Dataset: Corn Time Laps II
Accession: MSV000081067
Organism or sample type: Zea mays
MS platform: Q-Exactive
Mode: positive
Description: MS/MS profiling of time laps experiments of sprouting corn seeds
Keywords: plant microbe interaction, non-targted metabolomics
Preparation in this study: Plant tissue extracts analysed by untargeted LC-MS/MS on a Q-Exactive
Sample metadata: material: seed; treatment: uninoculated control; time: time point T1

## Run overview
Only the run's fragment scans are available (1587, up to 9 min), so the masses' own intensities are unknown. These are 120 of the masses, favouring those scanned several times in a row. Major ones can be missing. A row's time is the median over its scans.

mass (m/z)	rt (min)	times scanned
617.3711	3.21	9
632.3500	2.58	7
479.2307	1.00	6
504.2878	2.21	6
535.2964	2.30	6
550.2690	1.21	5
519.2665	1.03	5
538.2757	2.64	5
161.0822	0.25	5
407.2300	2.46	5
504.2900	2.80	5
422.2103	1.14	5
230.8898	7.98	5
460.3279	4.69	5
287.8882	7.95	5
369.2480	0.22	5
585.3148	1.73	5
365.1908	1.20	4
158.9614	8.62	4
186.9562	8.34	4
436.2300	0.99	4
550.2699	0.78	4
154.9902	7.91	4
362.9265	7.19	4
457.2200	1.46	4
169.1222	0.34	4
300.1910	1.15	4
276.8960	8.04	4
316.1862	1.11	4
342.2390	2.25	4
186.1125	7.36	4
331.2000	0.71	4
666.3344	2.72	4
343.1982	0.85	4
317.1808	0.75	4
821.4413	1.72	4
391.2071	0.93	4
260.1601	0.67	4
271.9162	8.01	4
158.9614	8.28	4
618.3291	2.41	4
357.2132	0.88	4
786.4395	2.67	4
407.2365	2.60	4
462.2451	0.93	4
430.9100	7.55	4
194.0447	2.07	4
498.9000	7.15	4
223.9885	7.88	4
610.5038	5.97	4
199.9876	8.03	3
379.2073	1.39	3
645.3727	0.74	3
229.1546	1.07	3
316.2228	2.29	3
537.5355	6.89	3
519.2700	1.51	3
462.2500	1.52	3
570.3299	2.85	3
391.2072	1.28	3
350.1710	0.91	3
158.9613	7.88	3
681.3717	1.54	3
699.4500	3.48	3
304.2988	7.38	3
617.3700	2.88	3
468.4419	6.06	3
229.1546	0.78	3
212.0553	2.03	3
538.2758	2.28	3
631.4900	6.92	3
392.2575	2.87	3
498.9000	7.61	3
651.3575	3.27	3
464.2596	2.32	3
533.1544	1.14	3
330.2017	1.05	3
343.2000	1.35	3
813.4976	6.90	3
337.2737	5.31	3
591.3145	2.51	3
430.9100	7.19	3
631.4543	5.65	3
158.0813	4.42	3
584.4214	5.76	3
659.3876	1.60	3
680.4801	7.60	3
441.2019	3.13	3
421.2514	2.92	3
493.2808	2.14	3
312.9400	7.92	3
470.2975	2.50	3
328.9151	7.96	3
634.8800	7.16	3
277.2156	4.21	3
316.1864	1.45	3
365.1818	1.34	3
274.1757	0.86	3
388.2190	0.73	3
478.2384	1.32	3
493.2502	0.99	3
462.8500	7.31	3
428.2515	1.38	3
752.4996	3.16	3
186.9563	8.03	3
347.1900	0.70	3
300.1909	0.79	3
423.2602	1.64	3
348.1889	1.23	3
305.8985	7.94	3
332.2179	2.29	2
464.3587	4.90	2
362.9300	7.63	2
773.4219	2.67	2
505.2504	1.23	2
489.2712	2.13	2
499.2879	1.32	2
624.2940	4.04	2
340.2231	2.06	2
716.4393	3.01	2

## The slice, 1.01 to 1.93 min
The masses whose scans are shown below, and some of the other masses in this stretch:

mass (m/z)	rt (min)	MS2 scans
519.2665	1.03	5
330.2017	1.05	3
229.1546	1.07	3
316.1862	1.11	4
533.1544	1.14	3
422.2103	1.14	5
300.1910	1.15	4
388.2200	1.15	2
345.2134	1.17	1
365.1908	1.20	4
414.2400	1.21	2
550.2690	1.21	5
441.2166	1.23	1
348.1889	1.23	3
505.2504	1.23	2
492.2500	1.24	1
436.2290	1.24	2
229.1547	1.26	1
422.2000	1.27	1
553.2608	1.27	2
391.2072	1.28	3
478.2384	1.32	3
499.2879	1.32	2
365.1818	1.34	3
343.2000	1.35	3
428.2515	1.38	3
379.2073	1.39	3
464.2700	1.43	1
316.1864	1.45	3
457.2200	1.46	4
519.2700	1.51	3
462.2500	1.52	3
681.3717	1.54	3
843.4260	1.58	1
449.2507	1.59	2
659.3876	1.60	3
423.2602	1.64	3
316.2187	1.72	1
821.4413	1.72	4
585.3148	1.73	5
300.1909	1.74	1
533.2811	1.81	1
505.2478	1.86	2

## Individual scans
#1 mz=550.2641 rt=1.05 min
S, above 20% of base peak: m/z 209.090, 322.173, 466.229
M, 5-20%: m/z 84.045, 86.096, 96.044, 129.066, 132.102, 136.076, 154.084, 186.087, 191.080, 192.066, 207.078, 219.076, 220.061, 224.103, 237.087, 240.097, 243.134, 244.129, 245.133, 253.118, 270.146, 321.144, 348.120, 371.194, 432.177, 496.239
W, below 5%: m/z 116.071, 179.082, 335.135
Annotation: Fragments with one fitting formula: 129.066 C5H9N2O2+, 86.096 C5H12N+, 84.045 C4H6NO+. Often a marker: 86.096 (leucine or isoleucine immonium); isomers are possible.

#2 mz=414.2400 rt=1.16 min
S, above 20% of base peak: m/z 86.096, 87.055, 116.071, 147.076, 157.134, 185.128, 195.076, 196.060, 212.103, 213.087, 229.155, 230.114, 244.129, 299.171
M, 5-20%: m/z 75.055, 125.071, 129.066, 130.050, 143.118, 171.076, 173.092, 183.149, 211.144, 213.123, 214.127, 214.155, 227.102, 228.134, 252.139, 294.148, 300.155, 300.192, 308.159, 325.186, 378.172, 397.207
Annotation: Fragments with one fitting formula: 173.092 C7H13N2O3+, 171.076 C7H11N2O3+, 147.076 C5H11N2O3+, 130.050 C5H8NO3+, 129.066 C5H9N2O2+, 116.071 C5H10NO2+, 87.055 C3H7N2O+, 86.096 C5H12N+, 75.055 C2H7N2O+. Often a marker: 86.096 (leucine or isoleucine immonium); isomers are possible. Ranked ion formulas (unconfirmed): C23H32N3O4+ 0.08.

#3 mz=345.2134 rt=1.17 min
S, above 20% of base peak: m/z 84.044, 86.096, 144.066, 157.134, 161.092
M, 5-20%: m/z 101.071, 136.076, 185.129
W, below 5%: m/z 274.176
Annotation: Ion C15H29N4O5+, likely [M+H]+ of C15H28N4O5; structure open. Estimated probability 0.83. Class: Polypeptides.
Peaks: 274.176: C12H24N3O4+ (C3H5NO lost) | 185.129: C9H17N2O2+ (C6H12N2O3 lost) | 161.092: C6H13N2O3+ (C9H16N2O2 lost) | 157.134: C8H17N2O+ (C7H12N2O4 lost) | 144.066: C6H10NO3+ | 136.076: C8H10NO+ | 101.071: C4H9N2O+ | 86.096: C5H12N+ | 84.044: C4H6NO+

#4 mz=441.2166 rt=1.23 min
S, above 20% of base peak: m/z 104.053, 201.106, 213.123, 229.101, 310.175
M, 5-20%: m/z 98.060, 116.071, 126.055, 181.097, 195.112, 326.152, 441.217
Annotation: Ion C20H33N4O5S+, likely [M+H]+ of C20H32N4O5S; structure open. A better scan would help confirm this. Estimated probability 0.84.
Peaks: 441.217: precursor | 326.152: C15H24N3O3S+ (C5H9NO2 lost) | 310.175: C15H24N3O4+ (C5H9NOS lost) | 213.123: C10H17N2O3+ | 201.106: C9H17N2OS+ | 195.112: C10H15N2O2+ | 181.097: C9H13N2O2+ | 126.055: C6H8NO2+ | 116.071: C5H10NO2+ | 104.053: C4H10NS+ | 98.060: C5H8NO+
Structure candidates for C20H32N4O5S [M+H]+, most likely first: CSCCC(N)C(=O)N1CCCC1C(=O)N1CCCC1C(=O)N1CCCC1C(=O)O (in silico), p=18% | none of these, p=82%

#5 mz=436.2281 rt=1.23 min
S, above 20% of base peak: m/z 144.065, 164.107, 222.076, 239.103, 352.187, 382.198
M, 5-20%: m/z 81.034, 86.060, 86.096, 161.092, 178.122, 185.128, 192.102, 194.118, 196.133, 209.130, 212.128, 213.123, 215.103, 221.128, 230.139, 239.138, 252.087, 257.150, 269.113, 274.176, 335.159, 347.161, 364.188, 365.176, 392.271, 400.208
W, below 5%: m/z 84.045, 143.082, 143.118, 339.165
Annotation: Ion C18H34N3O9+, likely [M+H]+ of C18H33N3O9; structure open. Estimated probability 0.76.
Peaks: 400.208: C18H30N3O7+ (2 H2O lost) | 382.198: C18H28N3O6+ (3 H2O lost) | 364.188: C18H26N3O5+ | 352.187: C17H26N3O5+ | 347.161: C18H23N2O5+ | 339.165: C14H27O9+ (C4H7N3 lost) | 335.159: C17H23N2O5+ | 274.176: C12H24N3O4+ (C6H10O5 lost) | 257.150: C12H21N2O4+ (C6H13NO5 lost) | 239.138: C12H19N2O3+ (C6H15NO6 lost) | 239.103: C11H15N2O4+ | 230.139: C11H20NO4+ | 222.076: C11H12NO4+ | 221.128: C12H17N2O2+ | 215.103: C9H15N2O4+ | 213.123: C10H17N2O3+ | 212.128: C11H18NO3+ | 209.130: C11H17N2O2+ | 196.133: C11H18NO2+ | 194.118: C11H16NO2+ | 192.102: C11H14NO2+ | 185.128: C9H17N2O2+ | 178.122: C11H16NO+ | 164.107: C10H14NO+ | 161.092: C6H13N2O3+ | 144.065: C6H10NO3+ | 143.118: C7H15N2O+ | 143.082: C6H11N2O2+ | 86.096: C5H12N+ | 86.060: C4H8NO+ | 84.045: C4H6NO+ | 81.034: C5H5O+

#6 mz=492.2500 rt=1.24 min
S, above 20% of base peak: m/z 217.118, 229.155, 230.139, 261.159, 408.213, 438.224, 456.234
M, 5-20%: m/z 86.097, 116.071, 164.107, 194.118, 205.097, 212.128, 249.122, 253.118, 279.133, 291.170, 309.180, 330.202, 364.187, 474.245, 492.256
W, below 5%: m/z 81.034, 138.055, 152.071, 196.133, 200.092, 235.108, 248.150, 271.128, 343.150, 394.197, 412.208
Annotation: Fragments with one fitting formula: 116.071 C5H10NO2+, 86.097 C5H12N+.

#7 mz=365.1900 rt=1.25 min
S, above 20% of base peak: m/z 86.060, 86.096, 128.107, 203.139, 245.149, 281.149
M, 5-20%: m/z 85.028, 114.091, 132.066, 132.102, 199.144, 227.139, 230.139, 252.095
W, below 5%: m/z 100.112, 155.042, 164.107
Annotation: Ion C15H29N2O8+, likely [M+H]+ of C15H28N2O8; structure open. Estimated probability 0.75.
Peaks: 281.149: C14H21N2O4+ | 245.149: C11H21N2O4+ (C4H8O4 lost) | 230.139: C11H20NO4+ (C4H9NO4 lost) | 227.139: C11H19N2O3+ (C4H10O5 lost) | 203.139: C9H19N2O3+ (C6H10O5 lost) | 199.144: C10H19N2O2+ (C5H10O6 lost) | 164.107: C10H14NO+ | 132.102: C6H14NO2+ | 132.066: C5H10NO3+ | 128.107: C7H14NO+ | 114.091: C6H12NO+ | 100.112: C6H14N+ | 86.096: C5H12N+ | 86.060: C4H8NO+ | 85.028: C4H5O2+

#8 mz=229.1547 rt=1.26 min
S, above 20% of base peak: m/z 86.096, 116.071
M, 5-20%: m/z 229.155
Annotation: Composition C11H21N2O3+; not identified further. Estimated probability 1.00. Class: Carboxylic acids and derivatives. May be an in-source fragment.
Peaks: 229.155: precursor | 116.071: C5H10NO2+ (C6H11NO lost) | 86.096: C5H12N+ (C6H9NO3 lost)

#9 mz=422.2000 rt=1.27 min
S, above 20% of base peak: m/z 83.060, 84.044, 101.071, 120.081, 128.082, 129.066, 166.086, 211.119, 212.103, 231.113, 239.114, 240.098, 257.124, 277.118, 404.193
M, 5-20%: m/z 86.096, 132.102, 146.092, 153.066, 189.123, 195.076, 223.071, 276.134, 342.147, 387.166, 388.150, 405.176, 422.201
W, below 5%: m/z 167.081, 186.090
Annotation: Likely Gln-Gln-Phe, NC(=O)CCC(N)C(=O)NC(CCC(N)=O)C(=O)NC(Cc1ccccc1)C(=O)O or a close isomer (C19H27N5O6, [M+H]+). Estimated probability 0.72.
Peaks: 422.201: precursor | 405.176: C19H25N4O6+ (NH3 lost) | 404.193: C19H26N5O5+ (H2O lost) | 387.166: C19H23N4O5+ (H2O + NH3 lost) | 342.147: C18H20N3O4+ | 277.118: C14H17N2O4+ (C5H11N3O2 lost) | 276.134: C14H18N3O3+ (C5H10N2O3 lost) | 257.124: C10H17N4O4+ (C9H11NO2 lost) | 240.098: C10H14N3O4+ (C9H14N2O2 lost) | 239.114: C10H15N4O3+ (C9H13NO3 lost) | 231.113: C13H15N2O2+ (C6H13N3O4 lost) | 223.071: C10H11N2O4+ (C9H17N3O2 lost) | 212.103: C9H14N3O3+ | 211.119: C9H15N4O2+ | 195.076: C9H11N2O3+ | 189.123: C8H17N2O3+ | 167.081: C8H11N2O2+ | 166.086: C9H12NO2+ | 153.066: C7H9N2O2+ | 146.092: C5H12N3O2+ | 132.102: C6H14NO2+ | 129.066: C5H9N2O2+ | 128.082: C5H10N3O+ | 120.081: C8H10N+ | 101.071: C4H9N2O+ | 86.096: C5H12N+ | 84.044: C4H6NO+ | 83.060: C4H7N2+

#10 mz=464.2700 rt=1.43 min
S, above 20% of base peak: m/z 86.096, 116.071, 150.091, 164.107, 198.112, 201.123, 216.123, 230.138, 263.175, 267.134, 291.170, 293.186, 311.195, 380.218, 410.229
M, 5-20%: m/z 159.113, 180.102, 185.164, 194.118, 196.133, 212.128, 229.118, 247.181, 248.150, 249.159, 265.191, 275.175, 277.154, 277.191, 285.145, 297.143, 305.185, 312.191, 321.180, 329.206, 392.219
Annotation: Fragments with one fitting formula: 116.071 C5H10NO2+, 86.096 C5H12N+. Often a marker: 86.096 (leucine or isoleucine immonium); isomers are possible.

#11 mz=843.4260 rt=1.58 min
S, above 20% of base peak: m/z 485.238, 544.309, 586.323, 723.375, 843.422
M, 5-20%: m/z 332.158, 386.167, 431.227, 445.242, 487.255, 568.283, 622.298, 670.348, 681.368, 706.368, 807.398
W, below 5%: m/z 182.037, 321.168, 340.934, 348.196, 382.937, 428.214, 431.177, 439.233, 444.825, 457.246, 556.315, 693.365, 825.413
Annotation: Tentative composition C38H60N8NaO12+. Estimated probability 0.51.
Peaks: 843.422: precursor | 825.413: C38H58N8NaO11+ (H2O lost)

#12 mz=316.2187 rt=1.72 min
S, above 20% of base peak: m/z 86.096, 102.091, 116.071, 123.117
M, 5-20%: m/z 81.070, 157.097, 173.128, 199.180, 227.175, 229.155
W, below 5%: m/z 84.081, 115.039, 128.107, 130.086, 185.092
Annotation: Fragments with one fitting formula: 116.071 C5H10NO2+, 86.096 C5H12N+, 81.070 C6H9+. Often a marker: 86.096 (leucine or isoleucine immonium); isomers are possible.

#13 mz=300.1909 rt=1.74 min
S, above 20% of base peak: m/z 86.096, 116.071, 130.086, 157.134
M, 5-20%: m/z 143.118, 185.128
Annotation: Ion C14H26N3O4+, likely [M+H]+ of C14H25N3O4; structure open. Estimated probability 0.87. Class: Carboxylic acids and derivatives. A better scan would help confirm this.
Peaks: 185.128: C9H17N2O2+ (C5H9NO2 lost) | 157.134: C8H17N2O+ (C6H9NO3 lost) | 143.118: C7H15N2O+ (C7H11NO3 lost) | 130.086: C6H12NO2+ (C8H14N2O2 lost) | 116.071: C5H10NO2+ (C9H16N2O2 lost) | 86.096: C5H12N+
Structure candidates for C14H25N3O4 [M+H]+, most likely first: Ala-Ile-Pro, CCC(C)C(NC(=O)C(C)N)C(=O)N1CCCC1C(=O)O, p=9% | Ala-Leu-Pro, CC(C)CC(NC(=O)C(C)N)C(=O)N1CCCC1C(=O)O, p=8% | none of these, p=83%

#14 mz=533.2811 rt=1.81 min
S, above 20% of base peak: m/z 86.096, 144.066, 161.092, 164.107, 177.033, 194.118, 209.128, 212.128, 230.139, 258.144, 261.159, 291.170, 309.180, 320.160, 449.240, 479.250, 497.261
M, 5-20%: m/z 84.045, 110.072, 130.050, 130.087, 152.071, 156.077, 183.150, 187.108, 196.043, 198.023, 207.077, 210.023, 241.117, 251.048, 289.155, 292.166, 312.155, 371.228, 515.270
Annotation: Ion C23H41N4O10+, likely [M+H]+ of C23H40N4O10; structure open. Estimated probability 0.88.
Peaks: 515.270: C23H39N4O9+ (H2O lost) | 497.261: C23H37N4O8+ (2 H2O lost) | 479.250: C23H35N4O7+ (3 H2O lost) | 371.228: C17H31N4O5+ (C6H10O5 lost) | 320.160: C18H24O5+• | 312.155: C14H22N3O5+ | 309.180: C16H25N2O4+ | 292.166: C15H22N3O3+ | 291.170: C16H23N2O3+ | 289.155: C16H21N2O3+ | 261.159: C15H21N2O2+ | 258.144: C11H20N3O4+ | 241.117: C11H17N2O4+ | 230.139: C11H20NO4+ | 212.128: C11H18NO3+ | 209.128: C11H17N2O2+ | 207.077: C10H11N2O3+ | 194.118: C11H16NO2+ | 187.108: C8H15N2O3+ | 183.150: C10H19N2O+ | 164.107: C10H14NO+ | 161.092: C6H13N2O3+ | 156.077: C6H10N3O2+ | 152.071: C8H10NO2+ | 144.066: C6H10NO3+ | 130.087: C6H12NO2+ | 130.050: C5H8NO3+ | 110.072: C5H8N3+ | 86.096: C5H12N+ | 84.045: C4H6NO+

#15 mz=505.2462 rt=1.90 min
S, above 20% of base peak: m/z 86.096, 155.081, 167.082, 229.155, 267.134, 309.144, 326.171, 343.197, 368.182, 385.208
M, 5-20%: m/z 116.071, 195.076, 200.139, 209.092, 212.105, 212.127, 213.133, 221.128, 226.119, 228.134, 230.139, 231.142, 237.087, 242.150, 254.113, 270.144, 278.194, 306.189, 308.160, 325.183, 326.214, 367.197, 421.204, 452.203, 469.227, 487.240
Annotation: Fragments with one fitting formula: 116.071 C5H10NO2+, 86.096 C5H12N+. Often a marker: 86.096 (leucine or isoleucine immonium); isomers are possible.

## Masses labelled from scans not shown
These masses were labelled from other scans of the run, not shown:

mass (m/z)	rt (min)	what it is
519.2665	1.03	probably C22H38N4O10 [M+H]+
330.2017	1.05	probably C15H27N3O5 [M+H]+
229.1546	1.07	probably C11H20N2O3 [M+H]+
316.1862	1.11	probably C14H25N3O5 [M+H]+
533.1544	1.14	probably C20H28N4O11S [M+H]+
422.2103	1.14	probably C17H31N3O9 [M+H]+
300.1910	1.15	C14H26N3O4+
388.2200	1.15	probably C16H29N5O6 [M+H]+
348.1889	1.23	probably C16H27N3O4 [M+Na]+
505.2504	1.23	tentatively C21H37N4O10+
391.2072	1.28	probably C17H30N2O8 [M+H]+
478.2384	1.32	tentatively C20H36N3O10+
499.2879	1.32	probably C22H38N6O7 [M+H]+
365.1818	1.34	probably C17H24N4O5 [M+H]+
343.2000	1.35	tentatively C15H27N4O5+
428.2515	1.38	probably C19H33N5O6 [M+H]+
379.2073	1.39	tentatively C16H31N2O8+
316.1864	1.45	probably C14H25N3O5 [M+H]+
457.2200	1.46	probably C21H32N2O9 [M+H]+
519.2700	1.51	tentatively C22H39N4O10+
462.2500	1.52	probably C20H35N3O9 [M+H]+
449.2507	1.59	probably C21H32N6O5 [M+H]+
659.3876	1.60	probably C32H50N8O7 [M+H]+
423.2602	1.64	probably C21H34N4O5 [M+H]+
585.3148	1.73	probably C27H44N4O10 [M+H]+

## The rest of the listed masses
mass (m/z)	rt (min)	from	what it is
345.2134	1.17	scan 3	probably C15H28N4O5 [M+H]+
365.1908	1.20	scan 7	probably C15H28N2O8 [M+H]+
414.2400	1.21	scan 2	unlabelled
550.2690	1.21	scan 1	unlabelled
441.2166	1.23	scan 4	probably C20H32N4O5S [M+H]+
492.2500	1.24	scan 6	unlabelled
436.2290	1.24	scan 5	probably C18H33N3O9 [M+H]+
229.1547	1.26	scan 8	C11H21N2O3+
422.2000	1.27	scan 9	likely Gln-Gln-Phe or an isomer, C19H27N5O6 [M+H]+
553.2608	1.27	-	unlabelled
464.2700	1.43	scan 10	unlabelled
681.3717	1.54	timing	probably [M+Na]+ of the molecule that gives 659.3876 (C32H50N8O7)
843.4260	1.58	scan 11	tentatively C38H60N8NaO12+
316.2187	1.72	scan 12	unlabelled
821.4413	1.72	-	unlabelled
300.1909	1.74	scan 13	probably C14H25N3O4 [M+H]+
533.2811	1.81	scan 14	probably C23H40N4O10 [M+H]+
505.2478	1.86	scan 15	unlabelled

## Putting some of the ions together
- At 1.60 min, 2 masses probably come from one molecule, C32H50N8O7: 659.3876 [M+H]+ and 681.3717 [M+Na]+.